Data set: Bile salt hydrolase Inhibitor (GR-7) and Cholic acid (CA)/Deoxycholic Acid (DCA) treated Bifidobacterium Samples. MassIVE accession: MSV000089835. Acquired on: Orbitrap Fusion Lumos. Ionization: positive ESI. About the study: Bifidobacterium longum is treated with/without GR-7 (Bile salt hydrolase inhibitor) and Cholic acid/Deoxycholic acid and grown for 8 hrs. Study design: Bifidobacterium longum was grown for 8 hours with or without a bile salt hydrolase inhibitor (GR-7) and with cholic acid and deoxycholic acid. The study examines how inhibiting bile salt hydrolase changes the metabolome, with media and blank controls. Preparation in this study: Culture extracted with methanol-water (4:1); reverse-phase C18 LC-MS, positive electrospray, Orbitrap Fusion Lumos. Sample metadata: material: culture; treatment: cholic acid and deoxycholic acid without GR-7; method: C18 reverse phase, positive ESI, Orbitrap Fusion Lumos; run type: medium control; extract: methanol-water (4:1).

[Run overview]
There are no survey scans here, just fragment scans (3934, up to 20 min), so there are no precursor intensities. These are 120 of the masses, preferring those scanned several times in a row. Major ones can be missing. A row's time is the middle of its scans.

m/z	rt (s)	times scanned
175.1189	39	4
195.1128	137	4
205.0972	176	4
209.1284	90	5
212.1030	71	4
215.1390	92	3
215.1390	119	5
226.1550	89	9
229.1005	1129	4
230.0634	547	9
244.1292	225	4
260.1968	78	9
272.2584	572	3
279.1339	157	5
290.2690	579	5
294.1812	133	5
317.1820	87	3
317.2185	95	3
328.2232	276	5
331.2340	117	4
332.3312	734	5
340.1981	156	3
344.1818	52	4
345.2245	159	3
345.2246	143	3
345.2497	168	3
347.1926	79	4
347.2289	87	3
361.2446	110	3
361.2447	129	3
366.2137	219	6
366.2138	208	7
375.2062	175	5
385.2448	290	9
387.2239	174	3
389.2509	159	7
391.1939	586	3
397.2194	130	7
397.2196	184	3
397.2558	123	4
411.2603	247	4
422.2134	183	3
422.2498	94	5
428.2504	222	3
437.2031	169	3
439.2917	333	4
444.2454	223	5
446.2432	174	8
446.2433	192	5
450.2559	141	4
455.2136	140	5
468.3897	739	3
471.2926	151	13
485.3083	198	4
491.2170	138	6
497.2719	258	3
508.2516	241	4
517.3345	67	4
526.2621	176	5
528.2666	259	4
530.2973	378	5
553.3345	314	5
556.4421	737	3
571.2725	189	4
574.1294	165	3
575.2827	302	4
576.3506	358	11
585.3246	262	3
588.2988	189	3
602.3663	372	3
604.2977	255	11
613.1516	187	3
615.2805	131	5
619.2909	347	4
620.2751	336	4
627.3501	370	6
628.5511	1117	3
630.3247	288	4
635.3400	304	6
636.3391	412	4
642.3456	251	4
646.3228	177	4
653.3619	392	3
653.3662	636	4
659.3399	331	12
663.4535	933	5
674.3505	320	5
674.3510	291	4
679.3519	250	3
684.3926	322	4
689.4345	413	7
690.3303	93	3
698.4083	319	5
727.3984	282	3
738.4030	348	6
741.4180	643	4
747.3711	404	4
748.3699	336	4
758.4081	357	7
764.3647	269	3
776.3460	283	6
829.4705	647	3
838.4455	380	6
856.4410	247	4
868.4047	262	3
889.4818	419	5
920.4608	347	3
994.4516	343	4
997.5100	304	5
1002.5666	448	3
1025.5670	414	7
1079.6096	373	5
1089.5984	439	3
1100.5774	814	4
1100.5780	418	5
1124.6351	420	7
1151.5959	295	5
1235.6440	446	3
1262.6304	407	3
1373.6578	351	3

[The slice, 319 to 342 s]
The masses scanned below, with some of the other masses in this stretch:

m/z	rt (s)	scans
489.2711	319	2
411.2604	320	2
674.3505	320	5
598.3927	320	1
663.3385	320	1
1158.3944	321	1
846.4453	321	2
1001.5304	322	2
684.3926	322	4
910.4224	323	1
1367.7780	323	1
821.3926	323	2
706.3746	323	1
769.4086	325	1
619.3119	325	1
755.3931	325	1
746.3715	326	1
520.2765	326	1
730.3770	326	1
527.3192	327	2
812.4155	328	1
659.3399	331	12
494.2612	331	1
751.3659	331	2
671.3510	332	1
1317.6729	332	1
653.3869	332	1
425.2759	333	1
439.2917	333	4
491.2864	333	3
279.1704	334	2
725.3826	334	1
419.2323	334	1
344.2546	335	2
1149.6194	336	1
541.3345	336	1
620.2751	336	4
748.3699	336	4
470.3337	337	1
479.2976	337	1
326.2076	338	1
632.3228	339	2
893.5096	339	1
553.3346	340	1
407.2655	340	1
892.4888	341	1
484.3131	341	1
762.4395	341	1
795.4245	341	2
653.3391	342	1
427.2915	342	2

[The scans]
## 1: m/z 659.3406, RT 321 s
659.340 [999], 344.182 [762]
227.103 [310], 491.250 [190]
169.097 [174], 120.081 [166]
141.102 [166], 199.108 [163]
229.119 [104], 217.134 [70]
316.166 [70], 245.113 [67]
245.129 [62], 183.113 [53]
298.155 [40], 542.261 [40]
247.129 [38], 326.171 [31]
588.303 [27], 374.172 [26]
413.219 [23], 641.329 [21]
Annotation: Ion C32H47N6O9+, likely [M+H]+ of C32H46N6O9; structure open. Likely class: Carboxylic acids and derivatives.
Fragment ions:
659.340: C32H47N6O9+ (precursor)
542.261: C27H36N5O7+ loss of C5H11NO2
491.250: C24H35N4O7+ loss of C8H12N2O2
344.182: C15H26N3O6+
326.171: C15H24N3O5+
316.166: C17H22N3O3+
298.155: C17H20N3O2+
245.129: C14H17N2O2+
245.113: C10H17N2O5+
217.134: C13H17N2O+
199.108: C9H15N2O3+
183.113: C9H15N2O2+
169.097: C8H13N2O2+
141.102: C7H13N2O+
120.081: C8H10N+
Structure candidates for C32H46N6O9 [M+H]+, most likely first:
CC(N)C(=O)N1CCCC1C(=O)NC(Cc1ccccc1)C(=O)N1CCCC1C(=O)NC(CCC(=O)O)C(=O)NC(C(=O)O)C(C)C (in silico) (0.23)
other (0.77)

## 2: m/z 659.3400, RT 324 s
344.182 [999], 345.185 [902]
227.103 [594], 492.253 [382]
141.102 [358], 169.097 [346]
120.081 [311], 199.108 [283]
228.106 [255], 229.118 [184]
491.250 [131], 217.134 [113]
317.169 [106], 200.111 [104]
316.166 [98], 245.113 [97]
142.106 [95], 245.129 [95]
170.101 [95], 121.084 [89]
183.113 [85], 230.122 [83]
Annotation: Ion C32H47N6O9+, likely [M+H]+ of C32H46N6O9; structure open.
Fragment ions:
492.253: C19H36N6O9+•
491.250: C24H35N4O7+ loss of C8H12N2O2
345.185: C24H25O2+
344.182: C15H26N3O6+
317.169: C12H23N5O5+•
316.166: C17H22N3O3+
245.129: C14H17N2O2+
245.113: C10H17N2O5+
229.118: C10H17N2O4+
227.103: C10H15N2O4+
217.134: C13H17N2O+
199.108: C9H15N2O3+
183.113: C9H15N2O2+
169.097: C8H13N2O2+
141.102: C7H13N2O+
120.081: C8H10N+
Structure candidates for C32H46N6O9 [M+H]+, most likely first:
CC(N)C(=O)N1CCCC1C(=O)NC(Cc1ccccc1)C(=O)N1CCCC1C(=O)NC(CCC(=O)O)C(=O)NC(C(=O)O)C(C)C (in silico) (0.23)
other (0.77)

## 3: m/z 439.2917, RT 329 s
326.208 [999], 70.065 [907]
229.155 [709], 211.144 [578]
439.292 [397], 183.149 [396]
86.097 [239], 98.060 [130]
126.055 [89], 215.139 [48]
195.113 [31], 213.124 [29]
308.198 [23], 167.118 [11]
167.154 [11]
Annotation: Ion C22H39N4O5+, likely [M+H]+ of C22H38N4O5; structure open. Likely class: Polypeptides.
Fragment ions:
439.292: C22H39N4O5+ (precursor)
326.208: C16H28N3O4+ loss of C6H11NO
229.155: C11H21N2O3+
215.139: C10H19N2O3+
211.144: C11H19N2O2+
183.149: C10H19N2O+
126.055: C6H8NO2+
98.060: C5H8NO+
86.097: C5H12N+
70.065: C4H8N+
Structure candidates for C22H38N4O5 [M+H]+, most likely first:
CC(C)CC(N)C(=O)N1CCCC1C(=O)N1CCCC1C(=O)NC(CC(C)C)C(=O)O (0.04)
CCC(C)C(NC(=O)C1CCCN1C(=O)C1CCCN1C(=O)C(N)CC(C)C)C(=O)O (in silico) (0.04)
CCC(C)C(N)C(=O)N1CCCC1C(=O)N1CCCC1C(=O)NC(C(=O)O)C(C)CC (in silico) (0.03)
CCC(C)C(N)C(=O)N1CCCC1C(=O)N1CCCC1C(=O)NC(CC(C)C)C(=O)O (in silico) (0.03)
other (0.86)

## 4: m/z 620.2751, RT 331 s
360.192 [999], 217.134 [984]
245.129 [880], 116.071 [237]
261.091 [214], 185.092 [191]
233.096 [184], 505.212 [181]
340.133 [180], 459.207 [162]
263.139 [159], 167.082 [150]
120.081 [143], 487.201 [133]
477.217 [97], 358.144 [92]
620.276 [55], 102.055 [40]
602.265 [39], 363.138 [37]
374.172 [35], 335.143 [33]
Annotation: Ion C29H42N5O8S+, likely [M+H]+ of C29H41N5O8S; structure open.
Fragment ions:
620.276: C29H42N5O8S+ (precursor)
505.212: C24H33N4O6S+ loss of C5H9NO2
487.201: C24H31N4O5S+ loss of C5H11NO3
477.217: C23H33N4O5S+ loss of C6H9NO3
459.207: C23H31N4O4S+ loss of C6H11NO4
360.192: C19H26N3O4+
358.144: C15H24N3O5S+
263.139: C14H19N2O3+
245.129: C14H17N2O2+
217.134: C13H17N2O+
185.092: C8H13N2O3+
167.082: C8H11N2O2+
120.081: C8H10N+
116.071: C5H10NO2+
102.055: C4H8NO2+
Structure candidates for C29H41N5O8S [M+H]+, most likely first:
CSCCC(NC(=O)C(N)CCC(=O)O)C(=O)N1CCCC1C(=O)NC(Cc1ccccc1)C(=O)N1CCCC1C(=O)O (in silico) (0.23)
other (0.77)

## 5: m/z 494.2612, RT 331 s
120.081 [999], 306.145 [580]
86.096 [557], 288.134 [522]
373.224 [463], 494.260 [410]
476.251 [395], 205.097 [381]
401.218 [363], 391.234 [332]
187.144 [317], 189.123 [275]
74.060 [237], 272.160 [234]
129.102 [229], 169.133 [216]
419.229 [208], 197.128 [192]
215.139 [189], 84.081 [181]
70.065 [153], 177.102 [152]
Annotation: Ion C23H36N5O7+, likely [M+H]+ of C23H35N5O7; structure open.
Fragment ions:
494.260: C23H36N5O7+ (precursor)
476.251: C23H34N5O6+ loss of H2O
419.229: C21H31N4O5+ loss of C2H5NO2
401.218: C21H29N4O4+ loss of C2H7NO3
391.234: C20H31N4O4+ loss of C3H5NO3
373.224: C20H29N4O3+ loss of C3H7NO4
306.145: C15H20N3O4+ loss of C8H16N2O3
288.134: C15H18N3O3+
272.160: C12H22N3O4+
215.139: C10H19N2O3+
205.097: C11H13N2O2+
197.128: C10H17N2O2+
189.123: C8H17N2O3+
187.144: C9H19N2O2+
177.102: C10H13N2O+
169.133: C9H17N2O+
129.102: C6H13N2O+
120.081: C8H10N+
86.096: C5H12N+
84.081: C5H10N+
74.060: C3H8NO+
70.065: C4H8N+

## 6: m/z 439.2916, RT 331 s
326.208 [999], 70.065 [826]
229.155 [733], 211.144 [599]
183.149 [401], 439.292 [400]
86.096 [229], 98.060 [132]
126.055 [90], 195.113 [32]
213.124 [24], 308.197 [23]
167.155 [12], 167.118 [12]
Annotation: Ion C22H39N4O5+, likely [M+H]+ of C22H38N4O5; structure open.
Fragment ions:
439.292: C22H39N4O5+ (precursor)
326.208: C16H28N3O4+ loss of C6H11NO
229.155: C11H21N2O3+
211.144: C11H19N2O2+
183.149: C10H19N2O+
126.055: C6H8NO2+
98.060: C5H8NO+
86.096: C5H12N+
70.065: C4H8N+
Structure candidates for C22H38N4O5 [M+H]+, most likely first:
CC(C)CC(N)C(=O)N1CCCC1C(=O)N1CCCC1C(=O)NC(CC(C)C)C(=O)O (0.04)
CCC(C)C(NC(=O)C1CCCN1C(=O)C1CCCN1C(=O)C(N)CC(C)C)C(=O)O (in silico) (0.04)
CCC(C)C(N)C(=O)N1CCCC1C(=O)N1CCCC1C(=O)NC(C(=O)O)C(C)CC (in silico) (0.03)
CCC(C)C(N)C(=O)N1CCCC1C(=O)N1CCCC1C(=O)NC(CC(C)C)C(=O)O (in silico) (0.03)
other (0.86)

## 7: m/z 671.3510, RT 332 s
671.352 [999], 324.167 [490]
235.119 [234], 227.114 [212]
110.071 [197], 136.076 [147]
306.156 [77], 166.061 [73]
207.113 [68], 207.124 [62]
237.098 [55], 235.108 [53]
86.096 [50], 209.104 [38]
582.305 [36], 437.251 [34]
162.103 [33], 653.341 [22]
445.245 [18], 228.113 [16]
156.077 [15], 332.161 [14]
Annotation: Ion C32H47N8O8+, likely [M+H]+ of C32H46N8O8; structure open.
Fragment ions:
671.352: C32H47N8O8+ (precursor)
653.341: C32H45N8O7+ loss of H2O
437.251: C20H33N6O5+
324.167: C14H22N5O4+
306.156: C14H20N5O3+
237.098: C10H13N4O3+
235.119: C11H15N4O2+
235.108: C12H15N2O3+
227.114: C9H15N4O3+
209.104: C9H13N4O2+
207.124: C10H15N4O+
207.113: C11H15N2O2+
166.061: C7H8N3O2+
162.103: C9H12N3+
136.076: C8H10NO+
110.071: C5H8N3+
86.096: C5H12N+
Structure candidates for C32H46N8O8 [M+H]+, most likely first:
Tyr-Ala-Leu-Pro-His-Ala, CC(C)CC(NC(=O)C(C)NC(=O)C(N)Cc1ccc(O)cc1)C(=O)N1CCCC1C(=O)NC(Cc1cnc[nH]1)C(=O)NC(C)C(=O)O (0.49)
other (0.51)

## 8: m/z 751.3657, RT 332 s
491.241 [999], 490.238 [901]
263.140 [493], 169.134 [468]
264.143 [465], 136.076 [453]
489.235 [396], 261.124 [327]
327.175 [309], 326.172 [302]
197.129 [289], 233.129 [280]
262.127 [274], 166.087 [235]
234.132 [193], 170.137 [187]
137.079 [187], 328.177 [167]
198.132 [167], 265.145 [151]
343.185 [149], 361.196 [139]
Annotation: Ion C38H51N6O10+, likely [M+H]+ of C38H50N6O10; structure open.
Fragment ions:
490.238: C21H36N3O10+
328.177: C17H22N5O2+
326.172: C15H24N3O5+
263.140: C14H19N2O3+
261.124: C14H17N2O3+
233.129: C13H17N2O2+
197.129: C10H17N2O2+
169.134: C9H17N2O+
166.087: C9H12NO2+
136.076: C8H10NO+
Structure candidates for C38H50N6O10 [M+H]+, most likely first:
CC(C)C(NC(=O)C1CCCN1C(=O)C(N)Cc1ccc(O)cc1)C(=O)NC(CCC(=O)O)C(=O)N1CCCC1C(=O)NC(Cc1ccccc1)C(=O)O (0.49)
CC(C)C(NC(=O)C(N)Cc1ccc(O)cc1)C(=O)N1CCCC1C(=O)NC(CCC(=O)O)C(=O)N1CCCC1C(=O)NC(Cc1ccccc1)C(=O)O (0.03)
other (0.48)

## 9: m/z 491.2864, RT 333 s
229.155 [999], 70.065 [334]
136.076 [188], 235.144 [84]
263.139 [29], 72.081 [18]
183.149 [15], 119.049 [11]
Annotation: The ion is C25H39N4O6+.
Fragment ions:
235.144: C13H19N2O2+
229.155: C11H21N2O3+
136.076: C8H10NO+
70.065: C4H8N+

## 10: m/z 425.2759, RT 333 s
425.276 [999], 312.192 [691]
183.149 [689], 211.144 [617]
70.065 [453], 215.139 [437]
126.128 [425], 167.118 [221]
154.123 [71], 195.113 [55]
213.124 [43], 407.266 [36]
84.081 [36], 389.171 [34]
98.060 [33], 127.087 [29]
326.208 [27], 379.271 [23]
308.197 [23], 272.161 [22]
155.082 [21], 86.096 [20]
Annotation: Ion C21H37N4O5+, likely [M+H]+ of C21H36N4O5; structure open.
Fragment ions:
425.276: C21H37N4O5+ (precursor)
407.266: C21H35N4O4+ loss of H2O
312.192: C15H26N3O4+ loss of C6H11NO
215.139: C10H19N2O3+
213.124: C10H17N2O3+
211.144: C11H19N2O2+
195.113: C10H15N2O2+
183.149: C10H19N2O+
167.118: C9H15N2O+
154.123: C9H16NO+
127.087: C6H11N2O+
126.128: C8H16N+
98.060: C5H8NO+
84.081: C5H10N+
70.065: C4H8N+

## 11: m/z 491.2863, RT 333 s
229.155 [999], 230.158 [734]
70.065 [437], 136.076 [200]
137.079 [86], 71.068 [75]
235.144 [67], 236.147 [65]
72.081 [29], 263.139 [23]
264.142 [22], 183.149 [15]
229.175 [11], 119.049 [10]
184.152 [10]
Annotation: The ion is C25H39N4O6+.
Fragment ions:
235.144: C13H19N2O2+
229.155: C11H21N2O3+
136.076: C8H10NO+
70.065: C4H8N+

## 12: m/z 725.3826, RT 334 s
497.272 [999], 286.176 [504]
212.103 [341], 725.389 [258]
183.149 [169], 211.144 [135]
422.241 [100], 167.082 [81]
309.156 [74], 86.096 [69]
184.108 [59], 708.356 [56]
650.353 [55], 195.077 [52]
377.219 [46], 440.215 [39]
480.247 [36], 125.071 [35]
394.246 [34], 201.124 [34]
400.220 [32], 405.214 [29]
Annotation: Ion C32H53N8O11+, likely [M+H]+ of C32H52N8O11; structure open. Likely class: Polypeptides.
Fragment ions:
725.389: C32H53N8O11+ (precursor)
708.356: C32H50N7O11+ loss of NH3
497.272: C22H37N6O7+
212.103: C9H14N3O3+
211.144: C11H19N2O2+
195.077: C9H11N2O3+
184.108: C8H14N3O2+
183.149: C10H19N2O+
167.082: C8H11N2O2+
86.096: C5H12N+

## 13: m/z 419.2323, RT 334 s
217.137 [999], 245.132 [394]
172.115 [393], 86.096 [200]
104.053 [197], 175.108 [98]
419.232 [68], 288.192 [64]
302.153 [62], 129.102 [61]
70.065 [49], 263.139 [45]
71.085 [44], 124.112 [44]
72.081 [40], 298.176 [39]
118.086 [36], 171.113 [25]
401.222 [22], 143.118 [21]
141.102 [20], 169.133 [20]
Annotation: Ion C18H35N4O5S+, likely [M+H]+ of C18H34N4O5S; structure open.
Fragment ions:
419.232: C18H35N4O5S+ (precursor)
302.153: C13H24N3O3S+ loss of C5H11NO2
288.192: C13H26N3O4+ loss of C5H9NOS
245.132: C11H21N2O2S+ loss of C7H14N2O3
217.137: C10H21N2OS+
175.108: C7H15N2O3+
172.115: C9H18NS+
129.102: C6H13N2O+
124.112: C8H14N+
104.053: C4H10NS+
86.096: C5H12N+
72.081: C4H10N+
71.085: C5H11+
70.065: C4H8N+
Structure candidates for C18H34N4O5S [M+H]+, most likely first:
CSCCC(N)C(=O)NC(CC(C)C)C(=O)NCC(=O)NC(C(=O)O)C(C)C (in silico) (0.07)
CCC(C)C(NC(=O)C(N)CCSC)C(=O)NCC(=O)NC(C(=O)O)C(C)C (in silico) (0.05)
other (0.88)

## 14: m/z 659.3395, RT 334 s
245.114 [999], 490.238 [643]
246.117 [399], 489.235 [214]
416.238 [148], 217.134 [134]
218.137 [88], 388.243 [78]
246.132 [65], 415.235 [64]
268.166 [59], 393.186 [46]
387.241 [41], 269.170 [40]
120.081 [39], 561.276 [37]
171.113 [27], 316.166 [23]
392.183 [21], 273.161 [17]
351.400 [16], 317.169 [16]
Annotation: Ion C32H47N6O9+, likely [M+H]+ of C32H46N6O9; structure open. Likely class: Carboxylic acids and derivatives.
Fragment ions:
490.238: C19H34N6O9+•
393.186: C16H29N2O9+
388.243: C18H34N3O6+
268.166: C13H22N3O3+
217.134: C13H17N2O+
Structure candidates for C32H46N6O9 [M+H]+, most likely first:
CC(NC(=O)C(N)C(C)C)C(=O)N1CCCC1C(=O)NC(Cc1ccccc1)C(=O)N1CCCC1C(=O)NC(CCC(=O)O)C(=O)O (0.44)
other (0.56)

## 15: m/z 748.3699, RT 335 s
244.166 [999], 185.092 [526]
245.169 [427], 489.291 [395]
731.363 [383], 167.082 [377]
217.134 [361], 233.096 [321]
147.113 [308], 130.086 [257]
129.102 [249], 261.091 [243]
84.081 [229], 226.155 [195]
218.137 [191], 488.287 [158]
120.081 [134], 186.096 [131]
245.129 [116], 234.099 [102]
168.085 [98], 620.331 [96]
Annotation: Tentatively CSCCC(NC(=O)C(N)CCC(=O)O)C(=O)N1CCCC1C(=O)NC(Cc1ccccc1)C(=O)N1CCCC1C(=O)NC(CCCCN)C(=O)O or a related isomer (C35H53N7O9S, [M+H]+).
Fragment ions:
620.331: C27H50N5O9S+ loss of C8H4N2
245.129: C14H17N2O2+
244.166: C11H22N3O3+
226.155: C11H20N3O2+
217.134: C13H17N2O+
185.092: C8H13N2O3+
167.082: C8H11N2O2+
147.113: C6H15N2O2+
130.086: C6H12NO2+
129.102: C6H13N2O+
120.081: C8H10N+
84.081: C5H10N+

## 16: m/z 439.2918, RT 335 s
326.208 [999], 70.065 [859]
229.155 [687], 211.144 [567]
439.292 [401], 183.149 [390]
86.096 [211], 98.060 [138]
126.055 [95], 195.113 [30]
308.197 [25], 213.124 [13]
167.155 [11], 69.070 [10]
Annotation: Ion C22H39N4O5+, likely [M+H]+ of C22H38N4O5; structure open.
Fragment ions:
439.292: C22H39N4O5+ (precursor)
326.208: C16H28N3O4+ loss of C6H11NO
229.155: C11H21N2O3+
211.144: C11H19N2O2+
183.149: C10H19N2O+
126.055: C6H8NO2+
98.060: C5H8NO+
86.096: C5H12N+
70.065: C4H8N+
Structure candidates for C22H38N4O5 [M+H]+, most likely first:
CC(C)CC(N)C(=O)N1CCCC1C(=O)N1CCCC1C(=O)NC(CC(C)C)C(=O)O (0.04)
CCC(C)C(NC(=O)C1CCCN1C(=O)C1CCCN1C(=O)C(N)CC(C)C)C(=O)O (in silico) (0.04)
CCC(C)C(N)C(=O)N1CCCC1C(=O)N1CCCC1C(=O)NC(C(=O)O)C(C)CC (in silico) (0.03)
CCC(C)C(N)C(=O)N1CCCC1C(=O)N1CCCC1C(=O)NC(CC(C)C)C(=O)O (in silico) (0.03)
other (0.86)

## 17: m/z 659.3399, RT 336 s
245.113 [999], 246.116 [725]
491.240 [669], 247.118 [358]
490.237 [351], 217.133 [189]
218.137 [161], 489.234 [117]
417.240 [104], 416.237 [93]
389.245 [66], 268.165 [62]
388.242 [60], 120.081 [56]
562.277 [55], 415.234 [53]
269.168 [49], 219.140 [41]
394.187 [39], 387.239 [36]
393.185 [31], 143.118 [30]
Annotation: Tentatively CC(NC(=O)C(N)C(C)C)C(=O)N1CCCC1C(=O)NC(Cc1ccccc1)C(=O)N1CCCC1C(=O)NC(CCC(=O)O)C(=O)O or a related isomer (C32H46N6O9, [M+H]+).
Fragment ions:
562.277: C28H40N3O9+ loss of C4H7N3
491.240: C28H33N3O5+•
490.237: C19H34N6O9+•
489.234: C24H33N4O7+ loss of C8H14N2O2
417.240: C24H29N6O+
389.245: C23H29N6+
268.165: C13H22N3O3+
245.113: C10H17N2O5+
217.133: C13H17N2O+
120.081: C8H10N+
Structure candidates for C32H46N6O9 [M+H]+, most likely first:
CC(NC(=O)C(N)C(C)C)C(=O)N1CCCC1C(=O)NC(Cc1ccccc1)C(=O)N1CCCC1C(=O)NC(CCC(=O)O)C(=O)O (0.28)
other (0.72)

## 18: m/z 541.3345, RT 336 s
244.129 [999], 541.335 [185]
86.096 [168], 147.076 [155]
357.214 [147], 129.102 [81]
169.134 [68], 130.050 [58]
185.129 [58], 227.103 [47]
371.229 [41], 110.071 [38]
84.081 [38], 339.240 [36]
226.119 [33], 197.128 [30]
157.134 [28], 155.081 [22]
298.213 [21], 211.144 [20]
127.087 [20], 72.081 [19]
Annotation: Ion C25H45N6O7+, likely [M+H]+ of C25H44N6O7; structure open. Likely class: Polypeptides.
Fragment ions:
541.335: C25H45N6O7+ (precursor)
371.229: C17H31N4O5+ loss of C8H14N2O2
357.214: C16H29N4O5+ loss of C9H16N2O2
244.129: C10H18N3O4+
185.129: C9H17N2O2+
169.134: C9H17N2O+
147.076: C5H11N2O3+
130.050: C5H8NO3+
129.102: C6H13N2O+
86.096: C5H12N+

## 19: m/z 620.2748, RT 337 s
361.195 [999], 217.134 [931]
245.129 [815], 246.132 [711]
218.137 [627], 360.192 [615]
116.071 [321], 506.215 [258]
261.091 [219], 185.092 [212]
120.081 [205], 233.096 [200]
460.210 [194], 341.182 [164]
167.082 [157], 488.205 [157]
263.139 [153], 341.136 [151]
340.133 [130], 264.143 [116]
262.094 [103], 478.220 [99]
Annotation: Ion C29H42N5O8S+, likely [M+H]+ of C29H41N5O8S; structure open.
Fragment ions:
506.215: C27H30N4O6+•
488.205: C21H34N3O8S+ loss of C8H8N2
478.220: C20H36N3O8S+ loss of C9H6N2
360.192: C19H26N3O4+
341.182: C15H25N4O5+
341.136: C24H21S+
263.139: C14H19N2O3+
245.129: C14H17N2O2+
217.134: C13H17N2O+
185.092: C8H13N2O3+
167.082: C8H11N2O2+
120.081: C8H10N+
116.071: C5H10NO2+
Structure candidates for C29H41N5O8S [M+H]+, most likely first:
CSCCC(NC(=O)C(N)CCC(=O)O)C(=O)N1CCCC1C(=O)NC(Cc1ccccc1)C(=O)N1CCCC1C(=O)O (in silico) (0.22)
other (0.78)

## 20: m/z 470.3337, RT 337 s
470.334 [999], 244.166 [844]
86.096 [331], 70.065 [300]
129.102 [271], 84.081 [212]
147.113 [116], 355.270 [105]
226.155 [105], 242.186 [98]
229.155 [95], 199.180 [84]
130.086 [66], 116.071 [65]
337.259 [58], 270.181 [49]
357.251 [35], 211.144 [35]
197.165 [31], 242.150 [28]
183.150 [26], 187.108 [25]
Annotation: Ion C23H44N5O5+, likely [M+H]+ of C23H43N5O5; structure open.
Fragment ions:
470.334: C23H44N5O5+ (precursor)
355.270: C18H35N4O3+ loss of C5H9NO2
337.259: C18H33N4O2+ loss of C5H11NO3
270.181: C13H24N3O3+
244.166: C11H22N3O3+
242.186: C12H24N3O2+
229.155: C11H21N2O3+
226.155: C11H20N3O2+
211.144: C11H19N2O2+
199.180: C11H23N2O+
147.113: C6H15N2O2+
130.086: C6H12NO2+
129.102: C6H13N2O+
116.071: C5H10NO2+
86.096: C5H12N+
84.081: C5H10N+
70.065: C4H8N+

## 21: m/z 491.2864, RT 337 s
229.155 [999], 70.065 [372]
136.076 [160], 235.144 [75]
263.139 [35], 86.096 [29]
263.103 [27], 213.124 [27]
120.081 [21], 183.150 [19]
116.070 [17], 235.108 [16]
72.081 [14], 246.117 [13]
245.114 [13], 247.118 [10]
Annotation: Best ion formula, uncertain: C25H39N4O6+.
Fragment ions:
235.144: C13H19N2O2+
229.155: C11H21N2O3+
136.076: C8H10NO+
70.065: C4H8N+

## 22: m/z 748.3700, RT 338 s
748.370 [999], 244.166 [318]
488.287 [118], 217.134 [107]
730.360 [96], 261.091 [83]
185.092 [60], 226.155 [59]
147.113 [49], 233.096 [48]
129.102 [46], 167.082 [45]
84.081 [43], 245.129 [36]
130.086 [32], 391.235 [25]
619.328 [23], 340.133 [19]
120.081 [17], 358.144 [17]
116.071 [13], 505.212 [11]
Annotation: [M+H]+ of C35H53N7O9S; probably CSCCC(NC(=O)C(N)CCC(=O)O)C(=O)N1CCCC1C(=O)NC(Cc1ccccc1)C(=O)N1CCCC1C(=O)NC(CCCCN)C(=O)O or a near isomer.
Fragment ions:
748.370: C35H54N7O9S+ (precursor)
730.360: C35H52N7O8S+ loss of H2O
619.328: C30H47N6O6S+ loss of C5H7NO3
391.235: C20H31N4O4+
245.129: C14H17N2O2+
244.166: C11H22N3O3+
226.155: C11H20N3O2+
217.134: C13H17N2O+
185.092: C8H13N2O3+
167.082: C8H11N2O2+
147.113: C6H15N2O2+
130.086: C6H12NO2+
129.102: C6H13N2O+
120.081: C8H10N+
84.081: C5H10N+

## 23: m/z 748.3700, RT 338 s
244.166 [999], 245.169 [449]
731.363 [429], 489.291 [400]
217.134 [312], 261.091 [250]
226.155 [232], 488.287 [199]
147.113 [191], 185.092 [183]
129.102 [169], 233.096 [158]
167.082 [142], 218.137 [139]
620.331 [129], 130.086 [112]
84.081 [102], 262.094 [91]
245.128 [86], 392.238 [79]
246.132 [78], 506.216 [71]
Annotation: Tentatively CSCCC(NC(=O)C(N)CCC(=O)O)C(=O)N1CCCC1C(=O)NC(Cc1ccccc1)C(=O)N1CCCC1C(=O)NC(CCCCN)C(=O)O or a related isomer (C35H53N7O9S, [M+H]+). Likely class: Polypeptides.
Fragment ions:
620.331: C27H50N5O9S+ loss of C8H4N2
245.128: C14H17N2O2+
244.166: C11H22N3O3+
226.155: C11H20N3O2+
217.134: C13H17N2O+
185.092: C8H13N2O3+
167.082: C8H11N2O2+
147.113: C6H15N2O2+
130.086: C6H12NO2+
129.102: C6H13N2O+
84.081: C5H10N+

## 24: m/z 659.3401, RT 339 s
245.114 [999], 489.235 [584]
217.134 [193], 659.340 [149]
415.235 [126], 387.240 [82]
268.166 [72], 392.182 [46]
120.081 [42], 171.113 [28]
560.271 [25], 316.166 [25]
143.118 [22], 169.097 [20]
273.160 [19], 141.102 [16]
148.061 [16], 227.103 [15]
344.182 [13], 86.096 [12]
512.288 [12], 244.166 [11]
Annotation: [M+H]+ of C32H46N6O9; probably CC(NC(=O)C(N)C(C)C)C(=O)N1CCCC1C(=O)NC(Cc1ccccc1)C(=O)N1CCCC1C(=O)NC(CCC(=O)O)C(=O)O or a near isomer.
Fragment ions:
659.340: C32H47N6O9+ (precursor)
489.235: C24H33N4O7+ loss of C8H14N2O2
415.235: C22H31N4O4+
392.182: C19H26N3O6+
387.240: C21H31N4O3+
268.166: C13H22N3O3+
217.134: C13H17N2O+
120.081: C8H10N+

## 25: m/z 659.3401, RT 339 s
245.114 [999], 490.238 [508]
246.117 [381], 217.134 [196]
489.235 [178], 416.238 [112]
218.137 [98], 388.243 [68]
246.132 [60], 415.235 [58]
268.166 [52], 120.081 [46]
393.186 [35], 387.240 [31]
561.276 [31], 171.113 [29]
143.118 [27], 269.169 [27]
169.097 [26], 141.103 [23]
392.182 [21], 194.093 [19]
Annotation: Tentatively CC(NC(=O)C(N)C(C)C)C(=O)N1CCCC1C(=O)NC(Cc1ccccc1)C(=O)N1CCCC1C(=O)NC(CCC(=O)O)C(=O)O or a related isomer (C32H46N6O9, [M+H]+).
Fragment ions:
490.238: C19H34N6O9+•
388.243: C18H34N3O6+
268.166: C13H22N3O3+
217.134: C13H17N2O+
120.081: C8H10N+
Structure candidates for C32H46N6O9 [M+H]+, most likely first:
CC(NC(=O)C(N)C(C)C)C(=O)N1CCCC1C(=O)NC(Cc1ccccc1)C(=O)N1CCCC1C(=O)NC(CCC(=O)O)C(=O)O (0.28)
other (0.72)

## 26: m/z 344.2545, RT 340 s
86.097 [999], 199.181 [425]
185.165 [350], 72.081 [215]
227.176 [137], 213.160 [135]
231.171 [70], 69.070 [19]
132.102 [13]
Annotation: Tentatively Val-Leu-Ile, CCC(C)C(NC(=O)C(CC(C)C)NC(=O)C(N)C(C)C)C(=O)O or a related isomer (C17H33N3O4, [M+H]+). Likely class: Polypeptides.
Fragment ions:
231.171: C11H23N2O3+ loss of C6H11NO
227.176: C12H23N2O2+ loss of C5H11NO2
213.160: C11H21N2O2+ loss of C6H13NO2
199.181: C11H23N2O+ loss of C6H11NO3
185.165: C10H21N2O+ loss of C7H13NO3
86.097: C5H12N+
72.081: C4H10N+

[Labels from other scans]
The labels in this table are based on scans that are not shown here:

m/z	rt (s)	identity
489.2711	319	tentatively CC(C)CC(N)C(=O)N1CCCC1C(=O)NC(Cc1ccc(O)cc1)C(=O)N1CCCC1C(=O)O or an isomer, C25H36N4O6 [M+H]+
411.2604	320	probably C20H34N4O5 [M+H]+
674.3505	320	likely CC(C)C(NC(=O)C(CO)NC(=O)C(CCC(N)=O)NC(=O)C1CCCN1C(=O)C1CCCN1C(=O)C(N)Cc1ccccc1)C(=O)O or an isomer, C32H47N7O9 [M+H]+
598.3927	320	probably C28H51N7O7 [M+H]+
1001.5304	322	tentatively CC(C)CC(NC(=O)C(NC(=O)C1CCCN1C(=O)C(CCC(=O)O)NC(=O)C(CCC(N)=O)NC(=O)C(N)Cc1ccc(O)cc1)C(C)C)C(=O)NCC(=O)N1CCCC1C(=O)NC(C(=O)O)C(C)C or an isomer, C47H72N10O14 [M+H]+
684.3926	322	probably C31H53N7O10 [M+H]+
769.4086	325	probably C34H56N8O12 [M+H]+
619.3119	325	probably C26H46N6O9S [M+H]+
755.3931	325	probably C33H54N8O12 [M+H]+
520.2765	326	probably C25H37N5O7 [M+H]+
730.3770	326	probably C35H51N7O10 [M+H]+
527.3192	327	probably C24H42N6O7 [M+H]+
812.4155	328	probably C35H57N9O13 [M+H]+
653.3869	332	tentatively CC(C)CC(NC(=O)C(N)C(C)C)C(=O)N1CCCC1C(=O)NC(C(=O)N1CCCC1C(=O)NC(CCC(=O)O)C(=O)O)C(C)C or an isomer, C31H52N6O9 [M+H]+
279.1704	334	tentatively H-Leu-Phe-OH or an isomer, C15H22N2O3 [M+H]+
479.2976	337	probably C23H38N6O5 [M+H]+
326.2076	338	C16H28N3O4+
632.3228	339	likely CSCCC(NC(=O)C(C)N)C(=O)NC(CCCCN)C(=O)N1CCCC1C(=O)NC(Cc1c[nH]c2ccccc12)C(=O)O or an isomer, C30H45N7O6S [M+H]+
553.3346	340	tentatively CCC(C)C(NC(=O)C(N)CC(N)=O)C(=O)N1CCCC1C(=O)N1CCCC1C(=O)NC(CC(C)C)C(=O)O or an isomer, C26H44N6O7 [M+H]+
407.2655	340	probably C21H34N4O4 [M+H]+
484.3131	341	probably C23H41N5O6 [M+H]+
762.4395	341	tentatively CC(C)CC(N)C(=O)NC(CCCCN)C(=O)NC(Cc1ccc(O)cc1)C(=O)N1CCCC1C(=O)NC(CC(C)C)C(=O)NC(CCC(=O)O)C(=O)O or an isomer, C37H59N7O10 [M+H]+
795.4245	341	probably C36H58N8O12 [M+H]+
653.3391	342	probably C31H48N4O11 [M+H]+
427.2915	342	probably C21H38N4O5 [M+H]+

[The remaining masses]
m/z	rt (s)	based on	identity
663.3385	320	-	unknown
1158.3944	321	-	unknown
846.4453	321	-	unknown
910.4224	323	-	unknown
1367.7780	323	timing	probably [2M+H]+ of the molecule that gives 684.3926 (C31H53N7O10)
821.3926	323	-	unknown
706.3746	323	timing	probably [M+Na]+ of the molecule that gives 684.3926 (C31H53N7O10)
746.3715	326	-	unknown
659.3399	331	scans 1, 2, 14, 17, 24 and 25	likely CC(NC(=O)C(N)C(C)C)C(=O)N1CCCC1C(=O)NC(Cc1ccccc1)C(=O)N1CCCC1C(=O)NC(CCC(=O)O)C(=O)O or an isomer, C32H46N6O9 [M+H]+
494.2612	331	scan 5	probably C23H35N5O7 [M+H]+
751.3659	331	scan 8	probably C38H50N6O10 [M+H]+
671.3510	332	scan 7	probably C32H46N8O8 [M+H]+
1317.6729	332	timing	probably [2M+H]+ of the molecule that gives 659.3399 (C32H46N6O9)
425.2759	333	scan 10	probably C21H36N4O5 [M+H]+
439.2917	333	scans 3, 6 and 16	probably C22H38N4O5 [M+H]+
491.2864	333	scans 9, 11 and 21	C25H39N4O6+
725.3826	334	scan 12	probably C32H52N8O11 [M+H]+
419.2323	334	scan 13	probably C18H34N4O5S [M+H]+
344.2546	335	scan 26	tentatively Val-Leu-Ile or an isomer, C17H33N3O4 [M+H]+
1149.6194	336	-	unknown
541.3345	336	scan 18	probably C25H44N6O7 [M+H]+
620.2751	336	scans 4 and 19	probably C29H41N5O8S [M+H]+
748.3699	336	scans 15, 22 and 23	likely CSCCC(NC(=O)C(N)CCC(=O)O)C(=O)N1CCCC1C(=O)NC(Cc1ccccc1)C(=O)N1CCCC1C(=O)NC(CCCCN)C(=O)O or an isomer, C35H53N7O9S [M+H]+
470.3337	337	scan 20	probably C23H43N5O5 [M+H]+
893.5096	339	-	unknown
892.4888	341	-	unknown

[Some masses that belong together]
- At 322 s, 3 masses probably come from one molecule, C31H53N7O10: 684.3926 [M+H]+, 706.3746 [M+Na]+ and 1367.7780 [2M+H]+.
- At 331 s, 2 masses probably come from one molecule, likely CC(NC(=O)C(N)C(C)C)C(=O)N1CCCC1C(=O)NC(Cc1ccccc1)C(=O)N1CCCC1C(=O)NC(CCC(=O)O)C(=O)O or an isomer (C32H46N6O9): 659.3399 [M+H]+ and 1317.6729 [2M+H]+.